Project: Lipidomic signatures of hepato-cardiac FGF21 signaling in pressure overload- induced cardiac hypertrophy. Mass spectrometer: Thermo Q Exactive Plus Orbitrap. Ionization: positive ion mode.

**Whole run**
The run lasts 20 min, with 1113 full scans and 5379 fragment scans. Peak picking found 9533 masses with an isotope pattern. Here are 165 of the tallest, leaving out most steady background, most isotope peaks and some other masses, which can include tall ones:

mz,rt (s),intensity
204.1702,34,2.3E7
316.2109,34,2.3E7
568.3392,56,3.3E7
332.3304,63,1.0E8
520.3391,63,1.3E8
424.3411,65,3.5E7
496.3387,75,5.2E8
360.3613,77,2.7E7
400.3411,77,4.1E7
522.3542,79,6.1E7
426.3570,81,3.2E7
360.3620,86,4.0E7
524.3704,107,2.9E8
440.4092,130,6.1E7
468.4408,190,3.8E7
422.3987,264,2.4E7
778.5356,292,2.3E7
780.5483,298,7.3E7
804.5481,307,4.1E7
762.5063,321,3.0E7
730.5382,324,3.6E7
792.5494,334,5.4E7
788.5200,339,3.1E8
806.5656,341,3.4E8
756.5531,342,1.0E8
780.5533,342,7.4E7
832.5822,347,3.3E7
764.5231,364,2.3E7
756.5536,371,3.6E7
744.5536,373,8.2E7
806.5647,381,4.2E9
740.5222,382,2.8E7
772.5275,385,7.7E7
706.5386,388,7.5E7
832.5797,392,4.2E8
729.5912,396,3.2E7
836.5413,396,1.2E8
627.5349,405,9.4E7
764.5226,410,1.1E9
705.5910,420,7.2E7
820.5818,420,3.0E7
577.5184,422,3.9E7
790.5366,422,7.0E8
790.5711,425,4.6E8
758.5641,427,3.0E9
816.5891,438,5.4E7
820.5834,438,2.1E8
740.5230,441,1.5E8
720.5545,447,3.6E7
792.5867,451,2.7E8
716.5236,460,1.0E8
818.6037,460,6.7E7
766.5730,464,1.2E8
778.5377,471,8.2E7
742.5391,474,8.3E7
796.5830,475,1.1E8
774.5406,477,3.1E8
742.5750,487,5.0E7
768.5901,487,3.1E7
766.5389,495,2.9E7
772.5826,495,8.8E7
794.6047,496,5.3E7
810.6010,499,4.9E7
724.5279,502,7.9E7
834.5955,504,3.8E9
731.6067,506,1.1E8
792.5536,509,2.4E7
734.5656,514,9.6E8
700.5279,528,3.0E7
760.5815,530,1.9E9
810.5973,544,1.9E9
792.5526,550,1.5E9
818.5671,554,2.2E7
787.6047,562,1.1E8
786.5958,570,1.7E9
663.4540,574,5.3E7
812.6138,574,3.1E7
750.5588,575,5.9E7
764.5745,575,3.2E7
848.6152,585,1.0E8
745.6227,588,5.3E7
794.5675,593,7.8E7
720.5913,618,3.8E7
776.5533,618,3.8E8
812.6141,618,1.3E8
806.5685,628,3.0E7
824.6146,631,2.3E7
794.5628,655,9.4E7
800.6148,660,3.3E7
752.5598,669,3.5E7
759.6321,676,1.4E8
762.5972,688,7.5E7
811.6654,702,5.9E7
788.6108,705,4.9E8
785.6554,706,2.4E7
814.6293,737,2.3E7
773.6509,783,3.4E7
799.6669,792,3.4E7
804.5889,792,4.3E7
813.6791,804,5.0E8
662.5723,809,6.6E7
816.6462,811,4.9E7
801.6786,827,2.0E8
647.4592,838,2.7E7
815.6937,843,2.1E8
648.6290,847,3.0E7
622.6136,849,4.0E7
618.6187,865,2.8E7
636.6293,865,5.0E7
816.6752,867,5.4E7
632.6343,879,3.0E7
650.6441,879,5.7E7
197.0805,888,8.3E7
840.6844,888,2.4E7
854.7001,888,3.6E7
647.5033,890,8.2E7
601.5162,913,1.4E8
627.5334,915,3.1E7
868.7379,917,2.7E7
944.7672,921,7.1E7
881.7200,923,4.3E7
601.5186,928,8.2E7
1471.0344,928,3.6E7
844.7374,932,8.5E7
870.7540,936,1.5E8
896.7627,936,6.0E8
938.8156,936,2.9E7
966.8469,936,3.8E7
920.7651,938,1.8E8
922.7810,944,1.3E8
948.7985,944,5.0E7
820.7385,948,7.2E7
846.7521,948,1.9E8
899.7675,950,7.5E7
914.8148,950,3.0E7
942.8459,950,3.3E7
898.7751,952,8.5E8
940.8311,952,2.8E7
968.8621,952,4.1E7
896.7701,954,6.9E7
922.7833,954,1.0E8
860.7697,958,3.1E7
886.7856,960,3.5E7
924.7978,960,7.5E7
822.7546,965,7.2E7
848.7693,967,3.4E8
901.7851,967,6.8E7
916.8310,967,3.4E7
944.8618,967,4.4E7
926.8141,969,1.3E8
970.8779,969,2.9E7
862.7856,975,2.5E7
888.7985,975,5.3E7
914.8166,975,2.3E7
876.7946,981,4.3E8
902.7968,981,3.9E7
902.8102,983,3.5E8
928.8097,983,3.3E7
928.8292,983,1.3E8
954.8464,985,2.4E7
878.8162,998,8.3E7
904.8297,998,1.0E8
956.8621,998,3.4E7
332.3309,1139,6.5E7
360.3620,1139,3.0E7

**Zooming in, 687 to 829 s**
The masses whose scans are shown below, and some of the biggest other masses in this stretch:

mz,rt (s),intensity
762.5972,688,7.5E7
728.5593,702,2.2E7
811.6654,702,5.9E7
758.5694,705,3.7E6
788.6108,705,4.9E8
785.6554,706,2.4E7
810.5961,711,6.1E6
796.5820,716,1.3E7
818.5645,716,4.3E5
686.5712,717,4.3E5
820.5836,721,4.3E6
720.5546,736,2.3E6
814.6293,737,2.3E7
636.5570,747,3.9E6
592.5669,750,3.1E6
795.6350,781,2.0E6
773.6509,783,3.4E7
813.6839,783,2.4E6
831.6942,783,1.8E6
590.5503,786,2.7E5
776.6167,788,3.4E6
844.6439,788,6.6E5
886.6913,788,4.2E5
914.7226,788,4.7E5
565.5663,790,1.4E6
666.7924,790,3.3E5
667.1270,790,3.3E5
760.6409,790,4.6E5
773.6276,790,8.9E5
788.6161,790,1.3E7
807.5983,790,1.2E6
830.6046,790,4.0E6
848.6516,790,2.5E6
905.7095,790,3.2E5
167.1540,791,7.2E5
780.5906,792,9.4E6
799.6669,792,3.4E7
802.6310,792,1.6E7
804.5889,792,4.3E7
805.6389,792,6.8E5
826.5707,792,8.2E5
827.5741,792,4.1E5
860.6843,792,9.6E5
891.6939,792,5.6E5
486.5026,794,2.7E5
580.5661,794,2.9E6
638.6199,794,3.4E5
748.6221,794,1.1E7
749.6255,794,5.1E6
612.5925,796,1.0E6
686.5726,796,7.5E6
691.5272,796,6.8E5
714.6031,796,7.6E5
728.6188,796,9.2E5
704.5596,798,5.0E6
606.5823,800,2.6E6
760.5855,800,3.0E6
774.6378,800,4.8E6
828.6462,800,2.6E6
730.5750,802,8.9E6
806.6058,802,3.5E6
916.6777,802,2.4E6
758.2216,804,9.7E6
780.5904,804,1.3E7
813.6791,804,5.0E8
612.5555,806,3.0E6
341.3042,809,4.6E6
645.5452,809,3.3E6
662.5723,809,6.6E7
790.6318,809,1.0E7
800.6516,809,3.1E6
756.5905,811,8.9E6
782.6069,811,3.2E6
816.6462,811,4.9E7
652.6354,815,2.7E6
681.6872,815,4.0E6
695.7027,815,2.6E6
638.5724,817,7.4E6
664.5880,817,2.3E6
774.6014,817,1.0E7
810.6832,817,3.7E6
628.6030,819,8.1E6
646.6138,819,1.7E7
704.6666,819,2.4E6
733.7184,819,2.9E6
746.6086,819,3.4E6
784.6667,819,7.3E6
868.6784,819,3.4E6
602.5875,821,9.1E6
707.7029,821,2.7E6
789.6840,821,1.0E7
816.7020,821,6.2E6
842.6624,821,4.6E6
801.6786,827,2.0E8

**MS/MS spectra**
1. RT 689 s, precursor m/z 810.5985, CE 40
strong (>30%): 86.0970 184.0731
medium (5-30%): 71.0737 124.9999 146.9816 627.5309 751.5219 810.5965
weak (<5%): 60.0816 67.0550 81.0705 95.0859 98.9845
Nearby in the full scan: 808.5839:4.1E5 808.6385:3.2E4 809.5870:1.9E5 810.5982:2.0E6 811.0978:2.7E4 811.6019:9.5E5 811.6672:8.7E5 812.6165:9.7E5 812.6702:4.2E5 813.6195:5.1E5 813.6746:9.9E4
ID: Ion C46H85NO8P+, likely [M+H]+ of C46H84NO8P; structure open. Estimated probability 0.92. Likely class: Glycerophospholipids.
Fragment ions: 60.0816 C3H10N+ | 86.0970 C5H12N+ | 98.9845 H4O4P+ | 124.9999 C2H6O4P+ | 810.5965 precursor

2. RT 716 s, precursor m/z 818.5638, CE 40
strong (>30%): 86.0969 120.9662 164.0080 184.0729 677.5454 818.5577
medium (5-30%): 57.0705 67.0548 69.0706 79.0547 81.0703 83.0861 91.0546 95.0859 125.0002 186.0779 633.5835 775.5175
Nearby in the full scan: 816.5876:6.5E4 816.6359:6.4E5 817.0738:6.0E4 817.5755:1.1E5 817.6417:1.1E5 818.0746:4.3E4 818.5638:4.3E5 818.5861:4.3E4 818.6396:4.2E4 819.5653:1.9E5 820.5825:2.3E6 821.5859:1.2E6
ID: Best ion formula, uncertain: C45H82NNaO8P+. Estimated probability 0.69. Likely class: Glycerophospholipids.
Fragment ions: 57.0705 C4H9+ | 67.0548 C5H7+ | 69.0706 C5H9+ | 79.0547 C6H7+ | 81.0703 C6H9+ | 83.0861 C6H11+ | 86.0969 C5H12N+ | 91.0546 C7H7+ | 95.0859 C7H11+ | 164.0080 C2H8NNaO4P+ | 775.5175 C42H75NNaO8P+•

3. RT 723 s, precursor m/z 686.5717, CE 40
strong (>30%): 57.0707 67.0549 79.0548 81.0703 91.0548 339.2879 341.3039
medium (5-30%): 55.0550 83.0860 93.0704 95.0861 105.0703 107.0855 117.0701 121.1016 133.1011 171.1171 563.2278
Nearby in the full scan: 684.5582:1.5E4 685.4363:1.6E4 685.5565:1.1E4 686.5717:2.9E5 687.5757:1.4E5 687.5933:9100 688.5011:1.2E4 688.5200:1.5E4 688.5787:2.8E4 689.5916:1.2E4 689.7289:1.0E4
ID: Composition C43H76NO5+; not identified further. Estimated probability 1.00. Likely class: Glycerolipids.
Fragment ions: 55.0550 C4H7+ | 57.0707 C4H9+ | 67.0549 C5H7+ | 79.0548 C6H7+ | 81.0703 C6H9+ | 83.0860 C6H11+ | 91.0548 C7H7+ | 93.0704 C7H9+ | 95.0861 C7H11+ | 105.0703 C8H9+ | 107.0855 C8H11+ | 117.0701 C9H9+ | 121.1016 C9H13+ | 133.1011 C10H13+ | 171.1171 C13H15+

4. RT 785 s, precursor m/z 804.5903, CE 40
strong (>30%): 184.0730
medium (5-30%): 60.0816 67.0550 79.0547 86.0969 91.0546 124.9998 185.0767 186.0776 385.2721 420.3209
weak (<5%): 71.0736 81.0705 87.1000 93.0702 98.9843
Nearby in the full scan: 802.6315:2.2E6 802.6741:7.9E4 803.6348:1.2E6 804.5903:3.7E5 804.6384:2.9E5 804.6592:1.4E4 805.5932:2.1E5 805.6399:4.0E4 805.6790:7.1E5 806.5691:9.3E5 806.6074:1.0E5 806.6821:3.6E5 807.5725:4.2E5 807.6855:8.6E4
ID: Best ion formula, uncertain: C47H83NO7P+. Estimated probability 0.58.
Fragment ions: 60.0816 C3H10N+ | 67.0550 C5H7+ | 79.0547 C6H7+ | 86.0969 C5H12N+ | 91.0546 C7H7+ | 98.9843 H4O4P+ | 124.9998 C2H6O4P+ | 385.2721 C18H42O6P+

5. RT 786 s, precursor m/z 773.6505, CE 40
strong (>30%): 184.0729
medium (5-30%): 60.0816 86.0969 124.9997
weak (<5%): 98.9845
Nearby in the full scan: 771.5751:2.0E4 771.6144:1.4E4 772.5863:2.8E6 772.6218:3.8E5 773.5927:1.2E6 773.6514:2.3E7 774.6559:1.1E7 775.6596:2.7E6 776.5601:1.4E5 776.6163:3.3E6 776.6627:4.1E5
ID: Fragments are those of a sphingomyelin. Mass fits SM 39:1;O2, C44H89N2O6P, as [M+H]+.
Fragment ions: 60.0816 C3H10N+ | 86.0969 C5H12N+ | 124.9997 C2H6O4P+

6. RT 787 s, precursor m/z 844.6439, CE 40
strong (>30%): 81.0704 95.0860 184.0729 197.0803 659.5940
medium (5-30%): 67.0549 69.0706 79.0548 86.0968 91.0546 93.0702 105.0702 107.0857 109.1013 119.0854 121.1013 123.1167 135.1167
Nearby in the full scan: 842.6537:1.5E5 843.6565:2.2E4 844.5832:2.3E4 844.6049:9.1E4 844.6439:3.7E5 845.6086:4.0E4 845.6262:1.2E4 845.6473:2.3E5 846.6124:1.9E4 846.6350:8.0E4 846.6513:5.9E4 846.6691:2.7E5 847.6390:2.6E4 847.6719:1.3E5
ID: Low-mass fragments fit 135.1167 C10H15+, 123.1167 C9H15+, 121.1013 C9H13+, 119.0854 C9H11+, 109.1013 C8H13+, 107.0857 C8H11+, 105.0702 C8H9+, 95.0860 C7H11+, 93.0702 C7H9+, 91.0546 C7H7+, 86.0968 C5H12N+, 81.0704 C6H9+, 79.0548 C6H7+, 69.0706 C5H9+, 67.0549 C5H7+.

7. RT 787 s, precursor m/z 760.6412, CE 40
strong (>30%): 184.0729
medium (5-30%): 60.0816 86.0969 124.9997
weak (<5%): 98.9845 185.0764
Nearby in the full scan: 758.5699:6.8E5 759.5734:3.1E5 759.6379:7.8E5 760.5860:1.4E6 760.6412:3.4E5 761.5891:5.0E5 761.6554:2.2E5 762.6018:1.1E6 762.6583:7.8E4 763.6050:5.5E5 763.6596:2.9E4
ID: Likely the lipid SM 38:1;O2 (C43H87N2O6P, [M+H]+). What was isolated is the M+1 isotope of that ion. Estimated probability 0.85. The spectrum may be mixed.

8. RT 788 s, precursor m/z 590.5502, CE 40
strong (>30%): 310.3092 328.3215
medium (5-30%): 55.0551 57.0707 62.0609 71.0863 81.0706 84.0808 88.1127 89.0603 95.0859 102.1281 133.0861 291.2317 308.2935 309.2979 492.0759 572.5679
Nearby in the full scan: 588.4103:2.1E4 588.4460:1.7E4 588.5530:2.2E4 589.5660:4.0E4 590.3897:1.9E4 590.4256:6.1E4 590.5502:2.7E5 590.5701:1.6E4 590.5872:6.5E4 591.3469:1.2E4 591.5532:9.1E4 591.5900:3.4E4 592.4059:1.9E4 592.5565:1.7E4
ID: Composition C36H73NNaO3+; not identified further. Estimated probability 0.96. Likely class: Sphingolipids. This ion alone may not settle the call.
Fragment ions: 55.0551 C4H7+ | 57.0707 C4H9+ | 62.0609 C2H8NO+ | 71.0863 C5H11+ | 81.0706 C6H9+ | 84.0808 C5H10N+ | 88.1127 C5H14N+ | 95.0859 C7H11+ | 102.1281 C6H16N+ | 308.2935 C18H39NNaO+ | 328.3215 C20H42NO2+

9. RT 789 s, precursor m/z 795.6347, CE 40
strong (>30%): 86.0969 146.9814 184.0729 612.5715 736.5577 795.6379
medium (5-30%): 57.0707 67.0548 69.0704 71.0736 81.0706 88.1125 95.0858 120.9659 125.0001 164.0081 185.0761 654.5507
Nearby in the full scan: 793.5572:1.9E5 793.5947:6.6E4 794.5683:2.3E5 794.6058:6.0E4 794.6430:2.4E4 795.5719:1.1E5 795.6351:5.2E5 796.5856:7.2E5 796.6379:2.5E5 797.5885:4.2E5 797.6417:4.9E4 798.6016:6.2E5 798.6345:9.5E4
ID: Elutes with scan 5, and the two masses fit one molecule, C44H89N2O6P, as [M+H]+ there and [M+Na]+ here. So this ion is probably C44H89N2NaO6P+.
Fragment ions: 57.0707 C4H9+ | 67.0548 C5H7+ | 69.0704 C5H9+ | 81.0706 C6H9+ | 86.0969 C5H12N+ | 88.1125 C5H14N+ | 95.0858 C7H11+ | 164.0081 C2H8NNaO4P+ | 795.6379 precursor

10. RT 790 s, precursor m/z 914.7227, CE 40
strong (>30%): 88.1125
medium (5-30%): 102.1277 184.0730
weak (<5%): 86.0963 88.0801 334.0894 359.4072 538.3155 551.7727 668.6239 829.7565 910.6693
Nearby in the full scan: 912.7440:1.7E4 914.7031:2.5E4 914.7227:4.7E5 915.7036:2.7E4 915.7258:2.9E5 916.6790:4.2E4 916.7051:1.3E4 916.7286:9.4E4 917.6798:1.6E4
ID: Low-mass fragments fit 102.1277 C6H16N+, 88.1125 C5H14N+.

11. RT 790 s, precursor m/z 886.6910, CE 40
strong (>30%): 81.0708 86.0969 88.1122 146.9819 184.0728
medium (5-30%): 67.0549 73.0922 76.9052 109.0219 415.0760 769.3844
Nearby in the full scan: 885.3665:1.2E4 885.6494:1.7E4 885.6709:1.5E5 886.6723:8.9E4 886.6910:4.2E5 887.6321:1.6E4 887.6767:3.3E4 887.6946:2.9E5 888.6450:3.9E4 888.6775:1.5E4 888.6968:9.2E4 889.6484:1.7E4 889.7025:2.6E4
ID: Low-mass fragments fit 88.1122 C5H14N+, 86.0969 C5H12N+, 81.0708 C6H9+, 67.0549 C5H7+.

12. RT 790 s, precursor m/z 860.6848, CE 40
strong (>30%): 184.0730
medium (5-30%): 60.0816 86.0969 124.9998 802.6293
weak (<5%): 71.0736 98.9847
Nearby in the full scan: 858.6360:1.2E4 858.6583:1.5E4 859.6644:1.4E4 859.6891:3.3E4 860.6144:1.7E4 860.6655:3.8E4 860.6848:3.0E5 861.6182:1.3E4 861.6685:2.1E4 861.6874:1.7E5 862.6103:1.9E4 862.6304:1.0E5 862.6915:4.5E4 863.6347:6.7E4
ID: Low-mass fragments fit 86.0969 C5H12N+, 60.0816 C3H10N+.

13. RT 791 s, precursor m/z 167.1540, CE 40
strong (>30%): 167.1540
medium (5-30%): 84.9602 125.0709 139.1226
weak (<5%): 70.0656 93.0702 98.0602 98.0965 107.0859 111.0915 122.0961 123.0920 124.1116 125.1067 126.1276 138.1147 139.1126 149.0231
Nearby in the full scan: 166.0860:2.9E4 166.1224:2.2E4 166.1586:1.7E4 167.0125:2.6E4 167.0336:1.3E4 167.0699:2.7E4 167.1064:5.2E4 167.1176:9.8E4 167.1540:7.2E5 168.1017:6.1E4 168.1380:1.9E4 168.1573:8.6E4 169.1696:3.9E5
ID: Best ion formula, uncertain: C10H19N2+.

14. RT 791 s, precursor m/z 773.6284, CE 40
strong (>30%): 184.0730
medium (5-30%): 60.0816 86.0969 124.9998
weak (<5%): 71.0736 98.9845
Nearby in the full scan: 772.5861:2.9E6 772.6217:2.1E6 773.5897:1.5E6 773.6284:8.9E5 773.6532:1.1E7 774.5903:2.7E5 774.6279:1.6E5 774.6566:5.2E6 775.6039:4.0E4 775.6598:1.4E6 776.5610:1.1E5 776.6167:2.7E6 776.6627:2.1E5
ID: Tentatively the lipid PC O-36:2 (C44H86NO7P, [M+H]+). What was isolated is the M+1 isotope of that ion. Estimated probability 0.52. The spectrum may be mixed.

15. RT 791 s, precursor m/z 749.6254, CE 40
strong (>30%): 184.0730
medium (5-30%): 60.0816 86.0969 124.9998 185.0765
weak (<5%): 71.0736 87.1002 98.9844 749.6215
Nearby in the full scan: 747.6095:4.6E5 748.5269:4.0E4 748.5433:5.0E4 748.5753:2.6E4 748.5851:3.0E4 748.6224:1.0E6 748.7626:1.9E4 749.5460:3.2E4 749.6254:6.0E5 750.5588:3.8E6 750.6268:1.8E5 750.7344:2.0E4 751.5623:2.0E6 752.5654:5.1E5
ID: Lipid PC O-34:0 (C42H86NO7P, [M+H]+); chains and positions are not fixed. What was isolated is the M+1 isotope of that ion. Estimated probability 0.90.

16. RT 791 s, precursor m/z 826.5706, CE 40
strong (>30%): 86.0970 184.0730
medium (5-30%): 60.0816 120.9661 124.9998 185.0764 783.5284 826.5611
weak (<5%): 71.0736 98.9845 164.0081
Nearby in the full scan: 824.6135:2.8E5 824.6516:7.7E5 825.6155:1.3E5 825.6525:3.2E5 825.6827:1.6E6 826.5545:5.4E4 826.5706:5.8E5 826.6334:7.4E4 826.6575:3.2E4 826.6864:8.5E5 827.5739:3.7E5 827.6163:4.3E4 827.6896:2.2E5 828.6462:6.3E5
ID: Likely the lipid PC 36:1 (C44H86NO8P, [M+K]+). This ion alone may not settle the call. Estimated probability 0.82. The spectrum may be mixed.
Fragment ions: 60.0816 C3H10N+ | 86.0970 C5H12N+ | 783.5284 C42H81KO8P+ (loss of C2H5N)

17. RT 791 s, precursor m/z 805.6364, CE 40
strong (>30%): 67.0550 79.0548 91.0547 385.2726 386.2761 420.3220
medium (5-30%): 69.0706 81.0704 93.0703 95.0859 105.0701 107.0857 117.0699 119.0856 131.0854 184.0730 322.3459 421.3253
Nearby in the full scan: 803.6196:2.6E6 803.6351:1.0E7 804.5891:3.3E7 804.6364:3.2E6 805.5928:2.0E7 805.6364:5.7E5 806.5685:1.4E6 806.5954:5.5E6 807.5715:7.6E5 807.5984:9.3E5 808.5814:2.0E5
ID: Best ion formula, uncertain: C44H90N2O8P+. This ion alone may not settle the call. Estimated probability 0.80. The spectrum may be mixed.
Fragment ions: 67.0550 C5H7+ | 69.0706 C5H9+ | 79.0548 C6H7+ | 81.0704 C6H9+ | 91.0547 C7H7+ | 93.0703 C7H9+ | 95.0859 C7H11+ | 105.0701 C8H9+ | 107.0857 C8H11+ | 117.0699 C9H9+ | 119.0856 C9H11+ | 131.0854 C10H11+ | 322.3459 C22H44N+

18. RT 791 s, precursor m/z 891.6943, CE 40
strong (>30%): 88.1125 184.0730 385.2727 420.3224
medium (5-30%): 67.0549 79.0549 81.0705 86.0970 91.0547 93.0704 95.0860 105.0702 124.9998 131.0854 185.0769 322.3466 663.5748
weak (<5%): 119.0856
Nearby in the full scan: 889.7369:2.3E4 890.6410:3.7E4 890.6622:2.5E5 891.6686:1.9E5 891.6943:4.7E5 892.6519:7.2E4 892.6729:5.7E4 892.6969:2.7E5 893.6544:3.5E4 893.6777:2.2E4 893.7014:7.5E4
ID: Tentatively the lipid PC O-44:7 (C52H92NO7P, [M+NH4]+). This ion alone may not settle the call. Estimated probability 0.57.
Fragment ions: 67.0549 C5H7+ | 79.0549 C6H7+ | 81.0705 C6H9+ | 86.0970 C5H12N+ | 88.1125 C5H14N+ | 91.0547 C7H7+ | 93.0704 C7H9+ | 95.0860 C7H11+ | 105.0702 C8H9+ | 119.0856 C9H11+ | 124.9998 C2H6O4P+ | 131.0854 C10H11+ | 322.3466 C22H44N+

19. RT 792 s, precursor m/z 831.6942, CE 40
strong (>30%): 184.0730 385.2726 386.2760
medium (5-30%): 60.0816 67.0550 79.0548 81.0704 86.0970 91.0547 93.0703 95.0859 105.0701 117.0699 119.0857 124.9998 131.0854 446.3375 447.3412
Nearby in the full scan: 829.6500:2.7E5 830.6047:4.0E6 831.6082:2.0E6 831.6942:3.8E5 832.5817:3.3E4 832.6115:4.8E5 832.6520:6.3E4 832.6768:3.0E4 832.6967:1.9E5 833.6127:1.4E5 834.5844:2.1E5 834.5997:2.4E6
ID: Best ion formula, uncertain: C47H96N2O7P+. The spectrum may be mixed.
Fragment ions: 60.0816 C3H10N+ | 67.0550 C5H7+ | 79.0548 C6H7+ | 81.0704 C6H9+ | 86.0970 C5H12N+ | 91.0547 C7H7+ | 93.0703 C7H9+ | 95.0859 C7H11+ | 105.0701 C8H9+ | 117.0699 C9H9+ | 119.0857 C9H11+ | 124.9998 C2H6O4P+ | 131.0854 C10H11+

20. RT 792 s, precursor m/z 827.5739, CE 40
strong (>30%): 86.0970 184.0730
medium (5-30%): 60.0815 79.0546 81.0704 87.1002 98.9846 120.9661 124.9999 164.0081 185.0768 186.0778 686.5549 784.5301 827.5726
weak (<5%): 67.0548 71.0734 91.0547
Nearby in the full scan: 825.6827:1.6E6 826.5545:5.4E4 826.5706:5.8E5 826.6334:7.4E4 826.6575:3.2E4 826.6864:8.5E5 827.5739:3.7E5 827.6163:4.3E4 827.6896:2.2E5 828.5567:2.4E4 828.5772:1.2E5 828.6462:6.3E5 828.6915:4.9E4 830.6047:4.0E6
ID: Best ion formula, uncertain: C47H82NNaO7P+. What was isolated is the M+1 isotope of that ion. Estimated probability 0.72.

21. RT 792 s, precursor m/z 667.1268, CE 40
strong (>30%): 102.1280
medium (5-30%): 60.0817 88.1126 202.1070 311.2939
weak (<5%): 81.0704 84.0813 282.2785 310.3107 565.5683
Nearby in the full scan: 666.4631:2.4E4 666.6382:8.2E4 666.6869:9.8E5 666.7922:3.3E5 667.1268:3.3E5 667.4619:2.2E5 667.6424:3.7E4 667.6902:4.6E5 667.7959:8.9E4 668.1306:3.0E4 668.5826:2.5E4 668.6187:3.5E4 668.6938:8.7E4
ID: Low-mass fragments fit 102.1280 C6H16N+, 88.1126 C5H14N+, 60.0817 C3H10N+. The spectrum may be mixed.

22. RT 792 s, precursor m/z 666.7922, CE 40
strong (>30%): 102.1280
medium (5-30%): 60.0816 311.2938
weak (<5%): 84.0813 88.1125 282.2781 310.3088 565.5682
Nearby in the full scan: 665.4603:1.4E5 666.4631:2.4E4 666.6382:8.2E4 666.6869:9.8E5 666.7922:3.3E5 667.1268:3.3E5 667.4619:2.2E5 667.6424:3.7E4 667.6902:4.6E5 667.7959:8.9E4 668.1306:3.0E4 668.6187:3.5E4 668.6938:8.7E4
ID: Low-mass fragments fit 102.1280 C6H16N+, 60.0816 C3H10N+. The spectrum may be mixed.

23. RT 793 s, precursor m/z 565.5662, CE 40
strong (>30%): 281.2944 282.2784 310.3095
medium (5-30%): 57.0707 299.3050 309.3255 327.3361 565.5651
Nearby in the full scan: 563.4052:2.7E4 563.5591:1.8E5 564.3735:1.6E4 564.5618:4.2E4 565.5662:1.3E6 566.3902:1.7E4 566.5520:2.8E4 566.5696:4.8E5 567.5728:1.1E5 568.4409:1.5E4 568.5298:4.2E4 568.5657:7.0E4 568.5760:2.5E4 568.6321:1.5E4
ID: [M+H]+ of C36H72N2O2; probably N-[2-(hexadecanoylamino)ethyl]octadecanamide, CCCCCCCCCCCCCCCCCC(=O)NCCNC(=O)CCCCCCCCCCCCCCC or a near isomer. Estimated probability 0.73.
Fragment ions: 57.0707 C4H9+ | 281.2944 C18H37N2+ | 282.2784 C18H36NO+ | 299.3050 C18H39N2O+ | 309.3255 C20H41N2+ | 310.3095 C20H40NO+ | 327.3361 C20H43N2O+ | 565.5651 precursor

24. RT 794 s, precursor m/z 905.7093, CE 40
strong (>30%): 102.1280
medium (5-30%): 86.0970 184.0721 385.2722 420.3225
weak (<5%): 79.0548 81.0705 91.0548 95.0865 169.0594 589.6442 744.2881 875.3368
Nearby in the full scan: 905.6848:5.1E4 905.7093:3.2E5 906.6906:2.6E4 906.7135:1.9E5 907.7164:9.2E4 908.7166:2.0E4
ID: Low-mass fragments fit 102.1280 C6H16N+, 86.0970 C5H12N+.

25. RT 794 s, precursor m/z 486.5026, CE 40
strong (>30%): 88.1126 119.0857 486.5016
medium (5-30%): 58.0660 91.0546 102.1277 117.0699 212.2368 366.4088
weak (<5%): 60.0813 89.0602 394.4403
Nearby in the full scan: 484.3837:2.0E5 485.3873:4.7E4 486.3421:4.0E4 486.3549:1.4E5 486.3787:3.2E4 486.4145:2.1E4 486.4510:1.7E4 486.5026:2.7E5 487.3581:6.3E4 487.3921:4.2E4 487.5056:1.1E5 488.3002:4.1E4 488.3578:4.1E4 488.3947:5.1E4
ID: Tentative formulas, best first: C34H64N+, score 0.88. Under C34H64N+: fragments: 394.4403 C27H56N+, 366.4088 C25H52N+, 212.2368 C14H30N+, 119.0857 C9H11+, 117.0699 C9H9+, 102.1277 C6H16N+, 91.0546 C7H7+, 88.1126 C5H14N+, 58.0660 C3H8N+.

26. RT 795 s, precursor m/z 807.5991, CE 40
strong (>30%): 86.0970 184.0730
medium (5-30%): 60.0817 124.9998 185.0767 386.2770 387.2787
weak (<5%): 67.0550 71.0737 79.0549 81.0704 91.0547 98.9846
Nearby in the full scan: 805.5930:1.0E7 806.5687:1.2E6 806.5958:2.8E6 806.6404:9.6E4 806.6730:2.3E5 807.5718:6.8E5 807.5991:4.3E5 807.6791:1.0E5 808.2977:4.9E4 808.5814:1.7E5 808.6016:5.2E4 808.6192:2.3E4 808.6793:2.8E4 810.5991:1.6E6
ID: Best ion formula, uncertain: C46H84N2O7P+. This ion alone may not settle the call. Estimated probability 0.86. The spectrum may be mixed.
Fragment ions: 60.0817 C3H10N+ | 67.0550 C5H7+ | 79.0549 C6H7+ | 86.0970 C5H12N+ | 98.9846 H4O4P+ | 124.9998 C2H6O4P+

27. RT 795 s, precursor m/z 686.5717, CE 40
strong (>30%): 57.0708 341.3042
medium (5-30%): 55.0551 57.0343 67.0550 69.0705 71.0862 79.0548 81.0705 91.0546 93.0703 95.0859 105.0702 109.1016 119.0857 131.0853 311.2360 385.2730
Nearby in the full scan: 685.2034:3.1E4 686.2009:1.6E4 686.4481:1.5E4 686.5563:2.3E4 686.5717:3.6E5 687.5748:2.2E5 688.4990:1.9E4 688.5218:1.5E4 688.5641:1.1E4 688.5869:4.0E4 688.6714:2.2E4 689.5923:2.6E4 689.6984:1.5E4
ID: Level 3: DG 18:0_22:6 | C43H72O5 | [M+NH4]+.
Fragment ions: 55.0551 C4H7+ | 57.0343 C3H5O+ | 57.0708 C4H9+ | 67.0550 C5H7+ | 69.0705 C5H9+ | 71.0862 C5H11+ | 79.0548 C6H7+ | 81.0705 C6H9+ | 91.0546 C7H7+ | 93.0703 C7H9+ | 95.0859 C7H11+ | 105.0702 C8H9+ | 109.1016 C8H13+ | 119.0857 C9H11+ | 131.0853 C10H11+ | 311.2360 C22H31O+ | 341.3042 C21H41O3+ | 385.2730 C25H37O3+

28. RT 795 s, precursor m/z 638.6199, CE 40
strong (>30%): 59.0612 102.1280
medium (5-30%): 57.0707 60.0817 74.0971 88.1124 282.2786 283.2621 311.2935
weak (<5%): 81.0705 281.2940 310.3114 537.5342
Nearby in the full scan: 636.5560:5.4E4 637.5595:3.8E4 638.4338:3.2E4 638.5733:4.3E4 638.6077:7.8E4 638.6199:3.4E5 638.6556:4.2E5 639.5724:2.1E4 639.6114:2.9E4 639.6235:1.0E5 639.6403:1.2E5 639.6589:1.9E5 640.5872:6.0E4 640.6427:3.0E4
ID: Low-mass fragments fit 102.1280 C6H16N+, 88.1124 C5H14N+, 74.0971 C4H12N+, 60.0817 C3H10N+, 59.0612 C2H7N2+, 57.0707 C4H9+. The spectrum may be mixed.

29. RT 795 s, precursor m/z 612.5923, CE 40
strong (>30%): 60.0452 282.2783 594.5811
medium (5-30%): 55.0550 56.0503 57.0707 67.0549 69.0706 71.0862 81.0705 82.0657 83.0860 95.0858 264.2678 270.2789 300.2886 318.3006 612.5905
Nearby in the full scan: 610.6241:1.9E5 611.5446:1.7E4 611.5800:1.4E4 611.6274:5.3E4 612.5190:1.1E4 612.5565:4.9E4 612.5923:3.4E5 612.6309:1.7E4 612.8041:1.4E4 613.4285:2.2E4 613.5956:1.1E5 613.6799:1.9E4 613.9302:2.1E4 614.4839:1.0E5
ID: Tentatively the lipid Cer 38:0;O3 (C38H77NO4, [M+H]+). Estimated probability 0.67.
Fragment ions: 55.0550 C4H7+ | 56.0503 C3H6N+ | 57.0707 C4H9+ | 60.0452 C2H6NO+ | 67.0549 C5H7+ | 69.0706 C5H9+ | 71.0862 C5H11+ | 81.0705 C6H9+ | 82.0657 C5H8N+ | 83.0860 C6H11+ | 95.0858 C7H11+ | 264.2678 C18H34N+ | 270.2789 C17H36NO+ | 282.2783 C18H36NO+ | 318.3006 C18H40NO3+ | 594.5811 C38H76NO3+ (loss of H2O) | 612.5905 precursor

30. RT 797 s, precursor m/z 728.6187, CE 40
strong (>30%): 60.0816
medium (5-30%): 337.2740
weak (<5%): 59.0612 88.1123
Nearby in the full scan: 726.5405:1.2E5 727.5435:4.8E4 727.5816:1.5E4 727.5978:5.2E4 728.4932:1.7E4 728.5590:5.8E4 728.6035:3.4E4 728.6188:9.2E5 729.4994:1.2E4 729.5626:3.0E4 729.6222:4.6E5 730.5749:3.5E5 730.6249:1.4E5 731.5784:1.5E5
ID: Low-mass fragments fit 60.0816 C3H10N+. Tentative formulas, best first: C46H82NO5+, score 0.79.

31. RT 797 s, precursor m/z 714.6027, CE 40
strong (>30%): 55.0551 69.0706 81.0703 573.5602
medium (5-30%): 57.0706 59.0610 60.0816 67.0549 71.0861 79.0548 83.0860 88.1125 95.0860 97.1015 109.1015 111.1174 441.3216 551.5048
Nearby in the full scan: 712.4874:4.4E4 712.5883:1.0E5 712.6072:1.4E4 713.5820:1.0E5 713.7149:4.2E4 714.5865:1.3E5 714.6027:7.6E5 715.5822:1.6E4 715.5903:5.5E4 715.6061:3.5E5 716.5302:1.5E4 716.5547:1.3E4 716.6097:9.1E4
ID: Tentative formulas, best first: C45H80NO5+, score 0.73. Under C45H80NO5+: peaks explained: 573.5602 C39H73O2+, 551.5048 C35H67O4+, 111.1174 C8H15+, 109.1015 C8H13+, 97.1015 C7H13+, 95.0860 C7H11+, 83.0860 C6H11+, 81.0703 C6H9+, 79.0548 C6H7+, 71.0861 C5H11+, 69.0706 C5H9+, 67.0549 C5H7+, 57.0706 C4H9+, 55.0551 C4H7+.

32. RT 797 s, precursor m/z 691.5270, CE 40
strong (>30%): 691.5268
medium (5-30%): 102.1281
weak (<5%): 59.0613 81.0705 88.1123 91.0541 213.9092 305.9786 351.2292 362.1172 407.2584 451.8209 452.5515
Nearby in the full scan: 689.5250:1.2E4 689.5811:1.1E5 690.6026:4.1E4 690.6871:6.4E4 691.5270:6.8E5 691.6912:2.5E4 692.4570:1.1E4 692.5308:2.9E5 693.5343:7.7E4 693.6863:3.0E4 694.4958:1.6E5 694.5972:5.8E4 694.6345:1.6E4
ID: Elutes with scan 27, and together they fit one molecule, C43H72O5, as [M+NH4]+ there and [M+Na]+ here. That would make the ion C43H72NaO5+.

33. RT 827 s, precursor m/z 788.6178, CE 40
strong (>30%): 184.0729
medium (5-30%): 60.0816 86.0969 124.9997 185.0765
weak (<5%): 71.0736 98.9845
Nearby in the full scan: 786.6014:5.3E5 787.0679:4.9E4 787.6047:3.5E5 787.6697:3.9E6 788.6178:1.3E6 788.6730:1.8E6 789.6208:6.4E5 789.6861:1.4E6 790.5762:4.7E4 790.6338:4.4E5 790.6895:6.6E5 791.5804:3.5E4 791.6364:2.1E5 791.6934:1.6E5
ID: This mass peaks at the same time as that of scan 16, and the two masses fit one molecule, C44H86NO8P, as [M+K]+ there and [M+H]+ here. Lipid PC 36:1 (C44H86NO8P, [M+H]+); chains and positions are not fixed. Estimated probability 0.97.
Fragment ions: 60.0816 C3H10N+ | 86.0969 C5H12N+ | 124.9997 C2H6O4P+

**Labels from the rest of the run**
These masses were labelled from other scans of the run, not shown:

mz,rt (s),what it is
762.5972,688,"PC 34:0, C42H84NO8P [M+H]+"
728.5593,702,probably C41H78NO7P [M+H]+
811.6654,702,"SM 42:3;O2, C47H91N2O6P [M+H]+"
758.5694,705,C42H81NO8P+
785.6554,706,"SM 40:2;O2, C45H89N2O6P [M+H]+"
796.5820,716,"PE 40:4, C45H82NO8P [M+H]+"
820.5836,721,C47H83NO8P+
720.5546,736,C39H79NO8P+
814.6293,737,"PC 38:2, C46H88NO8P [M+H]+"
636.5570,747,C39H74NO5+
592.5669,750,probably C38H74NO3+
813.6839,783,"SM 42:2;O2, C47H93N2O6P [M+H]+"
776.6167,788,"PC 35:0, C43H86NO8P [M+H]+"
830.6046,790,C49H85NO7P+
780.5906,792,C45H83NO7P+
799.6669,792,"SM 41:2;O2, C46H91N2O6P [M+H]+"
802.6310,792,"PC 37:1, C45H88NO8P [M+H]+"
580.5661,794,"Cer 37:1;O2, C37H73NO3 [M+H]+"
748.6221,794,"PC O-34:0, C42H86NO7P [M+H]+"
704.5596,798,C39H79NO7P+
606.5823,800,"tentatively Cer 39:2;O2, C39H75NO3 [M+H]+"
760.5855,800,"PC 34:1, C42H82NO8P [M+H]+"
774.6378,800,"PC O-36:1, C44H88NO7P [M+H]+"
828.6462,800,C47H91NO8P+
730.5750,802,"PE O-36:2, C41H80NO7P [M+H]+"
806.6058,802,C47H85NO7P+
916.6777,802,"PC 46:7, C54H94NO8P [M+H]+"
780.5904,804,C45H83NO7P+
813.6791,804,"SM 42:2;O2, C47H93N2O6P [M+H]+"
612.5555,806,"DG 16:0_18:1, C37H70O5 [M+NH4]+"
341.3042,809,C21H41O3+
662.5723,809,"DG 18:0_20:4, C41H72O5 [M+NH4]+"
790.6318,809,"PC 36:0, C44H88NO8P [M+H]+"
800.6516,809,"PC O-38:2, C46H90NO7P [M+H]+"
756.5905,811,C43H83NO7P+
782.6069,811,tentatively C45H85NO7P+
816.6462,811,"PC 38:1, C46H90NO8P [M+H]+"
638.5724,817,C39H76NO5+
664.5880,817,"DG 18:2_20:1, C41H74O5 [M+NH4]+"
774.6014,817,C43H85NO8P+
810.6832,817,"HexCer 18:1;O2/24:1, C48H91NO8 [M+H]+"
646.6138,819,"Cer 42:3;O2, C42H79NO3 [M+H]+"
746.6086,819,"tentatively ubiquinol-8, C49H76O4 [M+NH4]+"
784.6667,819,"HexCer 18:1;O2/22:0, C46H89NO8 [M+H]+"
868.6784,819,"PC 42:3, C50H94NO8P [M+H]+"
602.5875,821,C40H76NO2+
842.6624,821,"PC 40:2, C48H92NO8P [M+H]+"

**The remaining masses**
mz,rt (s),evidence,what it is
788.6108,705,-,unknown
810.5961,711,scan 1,probably C46H84NO8P [M+H]+
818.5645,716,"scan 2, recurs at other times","tentatively C45H82NNaO8P+ (perhaps background, or a peak's tail)"
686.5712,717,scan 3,C43H76NO5+
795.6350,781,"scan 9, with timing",probably [M+Na]+ of the molecule that gives 773.6509 (SM 39:1;O2)
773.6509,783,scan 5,"SM 39:1;O2, C44H89N2O6P [M+H]+"
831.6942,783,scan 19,tentatively C47H96N2O7P+ (the spectrum may be mixed)
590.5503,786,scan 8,probably C36H73NNaO3+
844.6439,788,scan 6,unknown
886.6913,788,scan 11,unknown
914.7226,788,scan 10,unknown
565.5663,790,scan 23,"likely N-[2-(hexadecanoylamino)ethyl]octadecanamide or an isomer, C36H72N2O2 [M+H]+, usually a lab contaminant"
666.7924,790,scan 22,unknown
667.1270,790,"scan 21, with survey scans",probably an isotope peak of 666.7924
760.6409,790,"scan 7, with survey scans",probably an isotope peak of 759.6380
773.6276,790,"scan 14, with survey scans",probably an isotope peak of 772.6218
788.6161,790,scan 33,"PC 36:1, C44H86NO8P [M+H]+"
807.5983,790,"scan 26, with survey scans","probably an isotope peak of 804.5889, and not the ion that its scan alone suggests"
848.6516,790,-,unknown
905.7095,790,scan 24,unknown
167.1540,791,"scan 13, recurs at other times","tentatively C10H19N2+ (perhaps background, or a peak's tail)"
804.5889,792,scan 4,tentatively C47H83NO7P+
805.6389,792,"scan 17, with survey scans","probably an isotope peak of 802.6310, and not the ion that its scan alone suggests"
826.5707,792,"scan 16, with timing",probably [M+K]+ of the molecule that gives 788.6161 (PC 36:1)
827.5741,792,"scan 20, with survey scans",probably an isotope peak of 826.5707
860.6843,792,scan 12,unknown
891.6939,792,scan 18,"tentatively PC O-44:7, C52H92NO7P [M+NH4]+"
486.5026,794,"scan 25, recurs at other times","unknown (perhaps background, or a peak's tail)"
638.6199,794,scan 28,unknown
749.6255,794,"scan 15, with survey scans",probably an isotope peak of 748.6221
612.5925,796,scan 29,"tentatively Cer 38:0;O3, C38H77NO4 [M+H]+"
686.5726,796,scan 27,"DG 18:0_22:6, C43H72O5 [M+NH4]+"
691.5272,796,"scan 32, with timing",probably [M+Na]+ of the molecule that gives 686.5726 (DG 18:0_22:6)
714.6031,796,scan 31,unknown
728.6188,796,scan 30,unknown
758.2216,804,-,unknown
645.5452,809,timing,probably [M+H]+ of the molecule that gives 662.5723 (DG 18:0_20:4)
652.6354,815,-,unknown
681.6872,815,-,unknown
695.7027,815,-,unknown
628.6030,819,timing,probably [M+H-H2O]+ of the molecule that gives 646.6138 (Cer 42:3;O2)
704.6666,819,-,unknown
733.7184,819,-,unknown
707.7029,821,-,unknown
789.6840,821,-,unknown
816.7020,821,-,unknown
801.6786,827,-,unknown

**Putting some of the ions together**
- At 783 s, 2 masses probably come from one molecule, SM 39:1;O2 (C44H89N2O6P): 773.6509 [M+H]+ and 795.6350 [M+Na]+.
- At 790 s, 2 masses probably come from one molecule, PC 36:1 (C44H86NO8P): 788.6161 [M+H]+ and 826.5707 [M+K]+.
- At 796 s, 2 masses probably come from one molecule, DG 18:0_22:6 (C43H72O5): 686.5726 [M+NH4]+ and 691.5272 [M+Na]+.
- At 809 s, 2 masses probably come from one molecule, DG 18:0_20:4 (C41H72O5): 662.5723 [M+NH4]+ and 645.5452 [M+H]+.
- At 819 s, 2 masses probably come from one molecule, Cer 42:3;O2 (C42H79NO3): 646.6138 [M+H]+ and 628.6030 [M+H-H2O]+.